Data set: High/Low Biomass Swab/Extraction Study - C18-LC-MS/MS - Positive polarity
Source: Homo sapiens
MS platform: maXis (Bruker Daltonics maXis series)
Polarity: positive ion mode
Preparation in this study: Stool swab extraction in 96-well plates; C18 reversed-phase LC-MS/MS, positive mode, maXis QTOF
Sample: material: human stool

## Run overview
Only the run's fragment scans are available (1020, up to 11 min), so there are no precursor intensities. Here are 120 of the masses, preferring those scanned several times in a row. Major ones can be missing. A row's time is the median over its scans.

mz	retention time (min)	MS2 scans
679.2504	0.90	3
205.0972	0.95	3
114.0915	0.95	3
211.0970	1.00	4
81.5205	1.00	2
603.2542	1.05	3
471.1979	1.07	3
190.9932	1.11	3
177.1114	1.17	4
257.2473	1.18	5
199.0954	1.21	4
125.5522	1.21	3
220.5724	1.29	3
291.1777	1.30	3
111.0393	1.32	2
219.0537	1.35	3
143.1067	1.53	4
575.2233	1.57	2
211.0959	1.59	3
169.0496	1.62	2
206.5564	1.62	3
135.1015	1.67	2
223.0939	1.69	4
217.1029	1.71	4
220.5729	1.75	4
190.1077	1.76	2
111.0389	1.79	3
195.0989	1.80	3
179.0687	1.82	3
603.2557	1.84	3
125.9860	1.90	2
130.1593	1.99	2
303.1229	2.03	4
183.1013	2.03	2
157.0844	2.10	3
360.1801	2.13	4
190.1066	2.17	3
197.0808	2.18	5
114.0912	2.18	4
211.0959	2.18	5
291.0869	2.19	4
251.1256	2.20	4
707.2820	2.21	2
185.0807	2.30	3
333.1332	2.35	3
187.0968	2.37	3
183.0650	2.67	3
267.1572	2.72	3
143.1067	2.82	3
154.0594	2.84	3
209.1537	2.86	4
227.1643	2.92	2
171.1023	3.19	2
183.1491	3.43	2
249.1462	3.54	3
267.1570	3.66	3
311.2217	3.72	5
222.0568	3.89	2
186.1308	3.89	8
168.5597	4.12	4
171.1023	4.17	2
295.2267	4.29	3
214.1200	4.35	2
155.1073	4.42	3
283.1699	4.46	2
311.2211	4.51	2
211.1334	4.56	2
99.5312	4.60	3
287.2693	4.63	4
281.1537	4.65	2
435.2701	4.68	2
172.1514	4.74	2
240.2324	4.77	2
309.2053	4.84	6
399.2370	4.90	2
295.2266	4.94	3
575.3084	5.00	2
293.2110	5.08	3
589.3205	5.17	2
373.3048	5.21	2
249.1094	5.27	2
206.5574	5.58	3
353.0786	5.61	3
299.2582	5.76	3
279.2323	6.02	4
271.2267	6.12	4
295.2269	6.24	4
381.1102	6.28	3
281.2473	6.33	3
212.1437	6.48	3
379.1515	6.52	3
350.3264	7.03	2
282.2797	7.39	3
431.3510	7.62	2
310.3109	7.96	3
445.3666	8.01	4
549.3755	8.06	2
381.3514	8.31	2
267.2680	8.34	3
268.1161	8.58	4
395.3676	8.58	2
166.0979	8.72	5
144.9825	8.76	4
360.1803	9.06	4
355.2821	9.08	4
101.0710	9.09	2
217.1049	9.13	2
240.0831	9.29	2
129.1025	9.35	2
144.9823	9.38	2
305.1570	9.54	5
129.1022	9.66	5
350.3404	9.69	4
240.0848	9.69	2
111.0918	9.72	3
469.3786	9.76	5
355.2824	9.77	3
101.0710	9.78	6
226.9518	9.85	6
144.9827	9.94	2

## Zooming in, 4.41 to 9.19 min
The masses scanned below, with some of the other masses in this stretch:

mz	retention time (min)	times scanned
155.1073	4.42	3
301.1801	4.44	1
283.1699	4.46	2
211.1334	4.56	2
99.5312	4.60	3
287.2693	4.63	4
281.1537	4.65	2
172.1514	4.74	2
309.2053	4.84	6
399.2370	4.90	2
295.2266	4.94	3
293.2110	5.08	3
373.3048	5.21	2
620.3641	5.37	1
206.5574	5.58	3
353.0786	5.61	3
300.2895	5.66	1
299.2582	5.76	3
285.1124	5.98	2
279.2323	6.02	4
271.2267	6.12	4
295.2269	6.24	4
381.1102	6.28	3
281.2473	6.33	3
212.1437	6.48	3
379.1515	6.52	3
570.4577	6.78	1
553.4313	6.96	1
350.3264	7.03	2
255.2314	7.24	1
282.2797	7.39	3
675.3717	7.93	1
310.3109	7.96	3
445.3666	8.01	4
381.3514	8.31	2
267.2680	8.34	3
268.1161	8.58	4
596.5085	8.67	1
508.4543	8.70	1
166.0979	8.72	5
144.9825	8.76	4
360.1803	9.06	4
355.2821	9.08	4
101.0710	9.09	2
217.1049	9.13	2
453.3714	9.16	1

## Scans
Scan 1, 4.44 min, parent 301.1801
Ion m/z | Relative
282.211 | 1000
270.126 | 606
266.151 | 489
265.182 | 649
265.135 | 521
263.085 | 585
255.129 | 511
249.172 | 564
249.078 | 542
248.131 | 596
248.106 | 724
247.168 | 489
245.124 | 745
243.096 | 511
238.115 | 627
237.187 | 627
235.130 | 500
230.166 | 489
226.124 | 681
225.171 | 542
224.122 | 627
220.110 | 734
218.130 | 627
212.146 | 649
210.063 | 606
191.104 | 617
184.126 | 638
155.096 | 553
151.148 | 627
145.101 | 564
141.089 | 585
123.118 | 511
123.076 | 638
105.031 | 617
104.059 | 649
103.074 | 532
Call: Tentative composition C19H25O3+. Much of the strong signal is not assigned to this ion.

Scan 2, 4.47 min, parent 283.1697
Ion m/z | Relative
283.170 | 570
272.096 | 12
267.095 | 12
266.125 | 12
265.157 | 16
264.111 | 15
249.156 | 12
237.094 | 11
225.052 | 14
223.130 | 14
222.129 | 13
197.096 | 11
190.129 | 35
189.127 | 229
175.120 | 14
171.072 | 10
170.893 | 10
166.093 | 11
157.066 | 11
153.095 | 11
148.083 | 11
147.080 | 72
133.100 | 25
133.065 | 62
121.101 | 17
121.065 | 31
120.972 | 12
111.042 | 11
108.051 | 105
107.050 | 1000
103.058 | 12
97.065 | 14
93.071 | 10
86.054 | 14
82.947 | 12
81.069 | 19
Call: Ion formula C19H23O2+; adduct and structure open. Estimated probability 1.00.
Possible structures for C19H24O3 [M+H-H2O]+ (probability): Centrolobol, Oc1ccc(CCCCC(O)CCc2ccc(O)cc2)cc1 (0.10); not listed (0.90)
Annotated peaks: 107.050 C7H7O+ (loss of C12H16O); 133.065 C9H9O+ (loss of C10H14O); 147.080 C10H11O+ (loss of C9H12O); 189.127 C13H17O+ (loss of C6H6O); 283.170 precursor

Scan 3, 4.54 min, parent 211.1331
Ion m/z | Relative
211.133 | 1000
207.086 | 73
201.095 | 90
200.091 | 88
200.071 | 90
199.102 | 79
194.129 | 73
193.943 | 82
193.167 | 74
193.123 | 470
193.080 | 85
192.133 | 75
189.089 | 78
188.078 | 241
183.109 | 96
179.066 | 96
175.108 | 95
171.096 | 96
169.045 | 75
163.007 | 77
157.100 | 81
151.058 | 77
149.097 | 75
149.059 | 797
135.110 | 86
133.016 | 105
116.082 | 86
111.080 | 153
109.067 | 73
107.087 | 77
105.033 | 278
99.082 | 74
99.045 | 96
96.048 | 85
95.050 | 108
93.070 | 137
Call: Ion formula C12H19O3+; adduct and structure open. Estimated probability 0.98.
Annotated peaks: 93.070 C7H9+ (loss of C5H10O3); 95.050 C6H7O+ (loss of C6H12O2); 99.045 C5H7O2+ (loss of C7H12O); 105.033 C7H5O+; 107.087 C8H11+ (loss of C4H8O3); 111.080 C7H11O+ (loss of C5H8O2); 149.059 C9H9O2+; 149.097 C10H13O+ (loss of C2H6O2); 157.100 C12H13+ (loss of 3 H2O); 193.123 C12H17O2+ (loss of H2O); 211.133 precursor

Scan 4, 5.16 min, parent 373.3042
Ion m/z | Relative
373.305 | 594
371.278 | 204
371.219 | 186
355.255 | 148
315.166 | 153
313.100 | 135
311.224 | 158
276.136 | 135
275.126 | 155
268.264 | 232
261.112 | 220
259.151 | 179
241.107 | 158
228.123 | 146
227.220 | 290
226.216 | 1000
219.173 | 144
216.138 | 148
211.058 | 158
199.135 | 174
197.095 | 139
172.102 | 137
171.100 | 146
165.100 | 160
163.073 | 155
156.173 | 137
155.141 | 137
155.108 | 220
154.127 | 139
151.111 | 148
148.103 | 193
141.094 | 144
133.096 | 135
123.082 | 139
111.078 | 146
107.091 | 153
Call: Tentative composition C20H41N2O4+. A better scan would help confirm this.

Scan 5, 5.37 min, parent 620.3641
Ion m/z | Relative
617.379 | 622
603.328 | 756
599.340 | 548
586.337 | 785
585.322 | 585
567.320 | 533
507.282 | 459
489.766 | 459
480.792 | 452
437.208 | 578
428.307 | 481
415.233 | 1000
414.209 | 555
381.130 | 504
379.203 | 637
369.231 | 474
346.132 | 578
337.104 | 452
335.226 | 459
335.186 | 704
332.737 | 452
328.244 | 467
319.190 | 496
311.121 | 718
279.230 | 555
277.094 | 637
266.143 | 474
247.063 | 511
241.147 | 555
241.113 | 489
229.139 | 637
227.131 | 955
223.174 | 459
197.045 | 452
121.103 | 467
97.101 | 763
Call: Tentative composition C30H54NO12+. This ion alone may not settle the call. Estimated probability 0.86.
Annotated peaks: 97.101 C7H13+; 197.045 C9H9O5+; 279.230 C18H31O2+; 319.190 C19H27O4+; 335.186 C19H27O5+; 346.132 C11H24NO11+; 369.231 C20H33O6+; 415.233 C21H35O8+; 507.282 C24H43O11+ (loss of C6H11NO); 567.320 C30H47O10+ (loss of 2 H2O + NH3); 585.322 C30H49O11+ (loss of H2O + NH3)

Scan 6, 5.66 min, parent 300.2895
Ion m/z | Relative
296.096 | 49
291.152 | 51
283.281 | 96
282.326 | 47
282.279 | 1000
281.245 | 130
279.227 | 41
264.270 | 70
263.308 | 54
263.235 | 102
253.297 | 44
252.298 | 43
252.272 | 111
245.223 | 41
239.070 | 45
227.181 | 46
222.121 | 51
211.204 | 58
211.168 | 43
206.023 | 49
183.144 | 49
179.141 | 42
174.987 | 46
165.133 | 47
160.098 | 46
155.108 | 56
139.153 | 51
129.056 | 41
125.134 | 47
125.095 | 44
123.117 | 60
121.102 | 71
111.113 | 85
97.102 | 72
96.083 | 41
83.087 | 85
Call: Ion formula C18H38NO2+; adduct and structure open. Estimated probability 1.00.
Annotated peaks: 83.087 C6H11+; 97.102 C7H13+; 121.102 C9H13+; 123.117 C9H15+; 125.134 C9H17+ (loss of C9H21NO2); 155.108 C9H15O2+; 211.204 C14H27O+ (loss of C4H11NO); 264.270 C18H34N+ (loss of 2 H2O); 282.279 C18H36NO+ (loss of H2O)

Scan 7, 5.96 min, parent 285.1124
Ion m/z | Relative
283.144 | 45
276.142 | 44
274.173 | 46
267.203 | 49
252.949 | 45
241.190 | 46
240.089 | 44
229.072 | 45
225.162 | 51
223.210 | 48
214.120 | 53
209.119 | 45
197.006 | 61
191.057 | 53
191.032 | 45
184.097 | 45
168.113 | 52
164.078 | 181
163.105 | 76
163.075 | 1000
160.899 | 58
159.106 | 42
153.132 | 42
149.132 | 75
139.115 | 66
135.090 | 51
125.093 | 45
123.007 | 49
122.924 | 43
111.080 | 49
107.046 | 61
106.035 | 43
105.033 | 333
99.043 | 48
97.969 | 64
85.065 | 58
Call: Ion C17H17O4+, likely [M+H]+ of C17H16O4; structure open. Estimated probability 0.98. Likely class: Benzene and substituted derivatives.
Possible structures for C17H16O4 [M+H]+ (probability): CC(COC(=O)c1ccccc1)OC(=O)c1ccccc1 (0.50); 3-benzoyloxypropyl benzoate, O=C(OCCCOC(=O)c1ccccc1)c1ccccc1 (0.20); not listed (0.30)
Annotated peaks: 85.065 C5H9O+; 99.043 C5H7O2+ (loss of C12H10O2); 105.033 C7H5O+ (loss of C10H12O3); 111.080 C7H11O+ (loss of C10H6O3); 163.075 C10H11O2+ (loss of C7H6O2); 191.032 C10H7O4+ (loss of C7H10)

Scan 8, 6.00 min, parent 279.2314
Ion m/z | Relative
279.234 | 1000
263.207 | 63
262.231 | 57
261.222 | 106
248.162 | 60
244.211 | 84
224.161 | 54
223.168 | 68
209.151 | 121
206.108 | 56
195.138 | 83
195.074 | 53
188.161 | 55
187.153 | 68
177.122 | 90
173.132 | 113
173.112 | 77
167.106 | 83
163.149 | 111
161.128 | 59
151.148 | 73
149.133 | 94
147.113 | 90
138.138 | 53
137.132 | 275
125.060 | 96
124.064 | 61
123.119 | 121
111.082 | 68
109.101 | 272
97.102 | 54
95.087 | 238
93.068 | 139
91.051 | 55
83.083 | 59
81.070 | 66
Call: Ion formula C18H31O2+; adduct and structure open. Estimated probability 0.98.
Annotated peaks: 81.070 C6H9+ (loss of C12H22O2); 93.068 C7H9+ (loss of C11H22O2); 95.087 C7H11+ (loss of C11H20O2); 97.102 C7H13+ (loss of C11H18O2); 109.101 C8H13+ (loss of C10H18O2); 111.082 C7H11O+ (loss of C11H20O); 125.060 C7H9O2+ (loss of C11H22); 137.132 C10H17+ (loss of C8H14O2); 149.133 C11H17+ (loss of C7H14O2); 151.148 C11H19+ (loss of C7H12O2); 163.149 C12H19+ (loss of C6H12O2); 167.106 C10H15O2+ (loss of C8H16); 195.138 C12H19O2+ (loss of C6H12); 223.168 C14H23O2+ (loss of C4H8); 261.222 C18H29O+ (loss of H2O); 279.234 precursor

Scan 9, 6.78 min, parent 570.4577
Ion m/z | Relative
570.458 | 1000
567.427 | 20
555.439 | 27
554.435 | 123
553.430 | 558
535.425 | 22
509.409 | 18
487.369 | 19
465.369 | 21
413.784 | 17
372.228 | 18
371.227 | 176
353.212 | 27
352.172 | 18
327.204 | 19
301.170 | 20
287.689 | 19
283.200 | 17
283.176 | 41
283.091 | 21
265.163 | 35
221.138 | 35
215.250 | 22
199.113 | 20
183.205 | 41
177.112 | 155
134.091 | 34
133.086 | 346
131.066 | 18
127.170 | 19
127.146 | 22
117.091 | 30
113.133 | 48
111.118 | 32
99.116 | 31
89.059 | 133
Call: Ion C29H64NO9+, likely [M+NH4]+ of C29H60O9; structure open. Estimated probability 0.94.
Possible structures for C29H60O9 [M+NH4]+ (probability): CCCCCCCCCCCCCOCCOCCOCCOCCOCCOCCOCCOCCO (0.33); CC(C)CCCCCCCCCCOCCOCCOCCOCCOCCOCCOCCOCCO (0.07); not listed (0.60)
Annotated peaks: 89.059 C4H9O2+; 99.116 C7H15+; 111.118 C8H15+; 113.133 C8H17+; 117.091 C6H13O2+; 133.086 C6H13O3+; 177.112 C8H17O4+; 221.138 C10H21O5+; 265.163 C12H25O6+; 283.176 C12H27O7+; 371.227 C16H35O9+ (loss of C13H29N); 535.425 C29H59O8+ (loss of H2O + NH3); 553.430 C29H61O9+ (loss of NH3); 570.458 precursor

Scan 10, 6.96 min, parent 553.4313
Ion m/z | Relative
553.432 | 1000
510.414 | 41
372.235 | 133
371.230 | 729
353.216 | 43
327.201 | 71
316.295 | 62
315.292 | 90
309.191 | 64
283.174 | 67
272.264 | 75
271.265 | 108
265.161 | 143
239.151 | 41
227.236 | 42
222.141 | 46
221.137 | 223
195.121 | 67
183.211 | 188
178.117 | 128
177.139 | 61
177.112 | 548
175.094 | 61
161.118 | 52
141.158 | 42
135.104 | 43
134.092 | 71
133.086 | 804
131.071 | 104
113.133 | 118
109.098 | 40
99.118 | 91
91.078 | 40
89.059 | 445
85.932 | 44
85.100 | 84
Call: Ion C29H61O9+, likely [M+H]+ of C29H60O9; structure open. Estimated probability 0.96. Likely class: Organooxygen compounds.
Possible structures for C29H60O9 [M+H]+ (probability): CCCCCCCCCCCCCOCCOCCOCCOCCOCCOCCOCCOCCO (0.36); CC(C)CCCCCCCCCCOCCOCCOCCOCCOCCOCCOCCOCCO (0.05); not listed (0.59)
Annotated peaks: 85.100 C6H13+; 89.059 C4H9O2+; 99.118 C7H15+; 113.133 C8H17+; 131.071 C6H11O3+; 133.086 C6H13O3+; 161.118 C8H17O3+; 177.112 C8H17O4+; 183.211 C13H27+; 195.121 C8H19O5+; 221.137 C10H21O5+; 227.236 C15H31O+; 239.151 C10H23O6+; 271.265 C17H35O2+; 283.174 C12H27O7+; 309.191 C14H29O7+; 315.292 C19H39O3+; 327.201 C14H31O8+; 353.216 C16H33O8+; 371.230 C16H35O9+ (loss of C13H26); 553.432 precursor

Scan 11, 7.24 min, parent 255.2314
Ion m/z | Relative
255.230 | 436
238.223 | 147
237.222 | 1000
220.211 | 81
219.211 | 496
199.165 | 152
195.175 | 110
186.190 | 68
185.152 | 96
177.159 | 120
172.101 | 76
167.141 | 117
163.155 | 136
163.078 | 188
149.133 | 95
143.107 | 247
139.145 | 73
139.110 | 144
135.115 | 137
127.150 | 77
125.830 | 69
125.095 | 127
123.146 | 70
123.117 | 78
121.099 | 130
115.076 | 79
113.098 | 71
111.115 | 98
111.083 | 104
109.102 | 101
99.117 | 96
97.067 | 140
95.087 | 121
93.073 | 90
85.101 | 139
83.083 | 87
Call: Ion formula C16H31O2+; adduct and structure open. Estimated probability 0.98.
Possible structures for C16H30O2 [M+H]+ (probability): 5-hexadecanolide, CCCCCCCCCCCC1CCCC(=O)O1 (0.13); not listed (0.87)
Annotated peaks: 85.101 C6H13+ (loss of C10H18O2); 95.087 C7H11+ (loss of C9H20O2); 99.117 C7H15+ (loss of C9H16O2); 109.102 C8H13+ (loss of C8H18O2); 113.098 C7H13O+ (loss of C9H18O); 115.076 C6H11O2+ (loss of C10H20); 123.117 C9H15+ (loss of C7H16O2); 125.095 C8H13O+ (loss of C8H18O); 127.150 C9H19+ (loss of C7H12O2); 139.110 C9H15O+ (loss of C7H16O); 143.107 C8H15O2+ (loss of C8H16); 185.152 C11H21O2+ (loss of C5H10); 195.175 C13H23O+ (loss of C3H8O); 219.211 C16H27+ (loss of 2 H2O); 237.222 C16H29O+ (loss of H2O); 255.230 precursor

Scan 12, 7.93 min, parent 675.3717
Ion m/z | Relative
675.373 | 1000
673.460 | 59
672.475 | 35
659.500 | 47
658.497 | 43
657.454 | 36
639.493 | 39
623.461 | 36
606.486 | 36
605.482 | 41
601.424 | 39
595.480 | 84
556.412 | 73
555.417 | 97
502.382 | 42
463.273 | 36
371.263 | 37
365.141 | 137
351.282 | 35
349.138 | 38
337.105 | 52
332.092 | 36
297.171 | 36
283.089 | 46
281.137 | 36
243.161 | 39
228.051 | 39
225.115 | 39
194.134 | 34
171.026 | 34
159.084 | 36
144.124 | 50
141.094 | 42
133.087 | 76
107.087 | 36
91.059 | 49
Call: Fragments with one fitting formula: 144.124 C5H14N5+, 107.087 C8H11+.

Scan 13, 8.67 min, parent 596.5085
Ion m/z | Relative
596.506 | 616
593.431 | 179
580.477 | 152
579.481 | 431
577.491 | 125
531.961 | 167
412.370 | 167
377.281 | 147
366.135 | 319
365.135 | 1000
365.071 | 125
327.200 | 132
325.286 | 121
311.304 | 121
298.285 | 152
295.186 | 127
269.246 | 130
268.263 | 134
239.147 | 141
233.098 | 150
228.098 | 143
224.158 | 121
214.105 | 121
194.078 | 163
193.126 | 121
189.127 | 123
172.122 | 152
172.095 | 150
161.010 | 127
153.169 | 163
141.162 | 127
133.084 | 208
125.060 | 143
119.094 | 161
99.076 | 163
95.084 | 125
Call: Neutral losses: NH3 to 579.481. Fragments with one fitting formula: 141.162 C10H21+.

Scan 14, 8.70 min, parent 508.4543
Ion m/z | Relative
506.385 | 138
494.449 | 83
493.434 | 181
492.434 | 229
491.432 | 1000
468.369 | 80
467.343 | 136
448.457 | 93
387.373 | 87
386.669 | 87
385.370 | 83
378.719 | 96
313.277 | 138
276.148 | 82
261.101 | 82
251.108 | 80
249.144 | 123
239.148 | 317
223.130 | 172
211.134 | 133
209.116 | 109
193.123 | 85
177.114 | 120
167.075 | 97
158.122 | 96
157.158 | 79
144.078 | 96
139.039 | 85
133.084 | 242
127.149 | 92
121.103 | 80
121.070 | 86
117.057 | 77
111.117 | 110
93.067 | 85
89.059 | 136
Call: Fragments with one fitting formula: 127.149 C9H19+, 121.103 C9H13+, 111.117 C8H15+, 89.059 C4H9O2+.

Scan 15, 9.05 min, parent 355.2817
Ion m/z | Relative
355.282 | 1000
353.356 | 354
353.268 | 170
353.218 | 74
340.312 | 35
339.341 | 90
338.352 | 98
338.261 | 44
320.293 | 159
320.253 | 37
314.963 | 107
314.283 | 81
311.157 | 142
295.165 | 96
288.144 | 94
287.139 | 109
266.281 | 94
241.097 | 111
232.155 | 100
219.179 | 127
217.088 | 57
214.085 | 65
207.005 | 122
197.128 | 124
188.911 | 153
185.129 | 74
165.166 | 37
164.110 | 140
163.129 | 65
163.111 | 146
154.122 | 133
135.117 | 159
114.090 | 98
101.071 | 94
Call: Fragments with one fitting formula: 135.117 C10H15+, 101.071 C4H9N2O+.

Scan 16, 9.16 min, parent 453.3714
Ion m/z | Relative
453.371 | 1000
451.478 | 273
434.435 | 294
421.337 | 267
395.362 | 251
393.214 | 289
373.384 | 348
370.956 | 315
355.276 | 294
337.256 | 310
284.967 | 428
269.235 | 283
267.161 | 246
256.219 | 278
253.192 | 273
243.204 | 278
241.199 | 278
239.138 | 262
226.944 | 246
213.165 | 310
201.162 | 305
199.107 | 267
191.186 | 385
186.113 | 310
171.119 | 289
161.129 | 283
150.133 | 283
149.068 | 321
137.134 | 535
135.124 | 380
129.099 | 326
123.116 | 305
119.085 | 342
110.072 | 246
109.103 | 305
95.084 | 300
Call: Tentative composition C31H49O2+. A better scan would help confirm this. Much of the strong signal is not assigned to this ion.

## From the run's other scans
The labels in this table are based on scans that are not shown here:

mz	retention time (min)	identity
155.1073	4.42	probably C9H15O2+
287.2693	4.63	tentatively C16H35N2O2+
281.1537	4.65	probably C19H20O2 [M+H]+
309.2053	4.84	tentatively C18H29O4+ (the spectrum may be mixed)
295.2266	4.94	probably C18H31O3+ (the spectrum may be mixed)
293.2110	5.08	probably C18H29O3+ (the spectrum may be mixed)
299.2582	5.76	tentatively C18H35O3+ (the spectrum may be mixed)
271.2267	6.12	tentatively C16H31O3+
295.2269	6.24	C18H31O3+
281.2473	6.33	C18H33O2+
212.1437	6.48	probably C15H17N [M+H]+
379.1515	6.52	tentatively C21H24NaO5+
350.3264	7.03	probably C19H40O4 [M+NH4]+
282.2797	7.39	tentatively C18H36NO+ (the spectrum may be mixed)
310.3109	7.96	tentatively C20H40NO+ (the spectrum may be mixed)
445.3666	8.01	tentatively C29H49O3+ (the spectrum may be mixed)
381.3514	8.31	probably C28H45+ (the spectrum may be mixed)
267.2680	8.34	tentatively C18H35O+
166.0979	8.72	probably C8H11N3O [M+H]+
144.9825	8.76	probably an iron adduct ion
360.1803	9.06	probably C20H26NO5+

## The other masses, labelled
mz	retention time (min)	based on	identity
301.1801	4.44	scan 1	tentatively C19H25O3+ (the spectrum may be mixed)
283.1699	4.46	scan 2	C19H23O2+
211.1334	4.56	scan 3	C12H19O3+
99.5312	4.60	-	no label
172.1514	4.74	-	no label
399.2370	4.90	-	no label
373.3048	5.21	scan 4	tentatively C20H41N2O4+
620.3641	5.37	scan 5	tentatively C30H54NO12+
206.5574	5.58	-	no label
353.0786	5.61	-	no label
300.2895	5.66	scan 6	C18H38NO2+
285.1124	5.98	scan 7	probably C17H16O4 [M+H]+
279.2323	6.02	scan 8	C18H31O2+
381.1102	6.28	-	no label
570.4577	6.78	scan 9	probably C29H60O9 [M+NH4]+
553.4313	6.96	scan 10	probably C29H60O9 [M+H]+
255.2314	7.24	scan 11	C16H31O2+
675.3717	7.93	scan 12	no label
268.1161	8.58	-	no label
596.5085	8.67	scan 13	no label
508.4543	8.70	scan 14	no label
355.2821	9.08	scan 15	no label
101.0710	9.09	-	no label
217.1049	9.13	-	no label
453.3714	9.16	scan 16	tentatively C31H49O2+ (the spectrum may be mixed)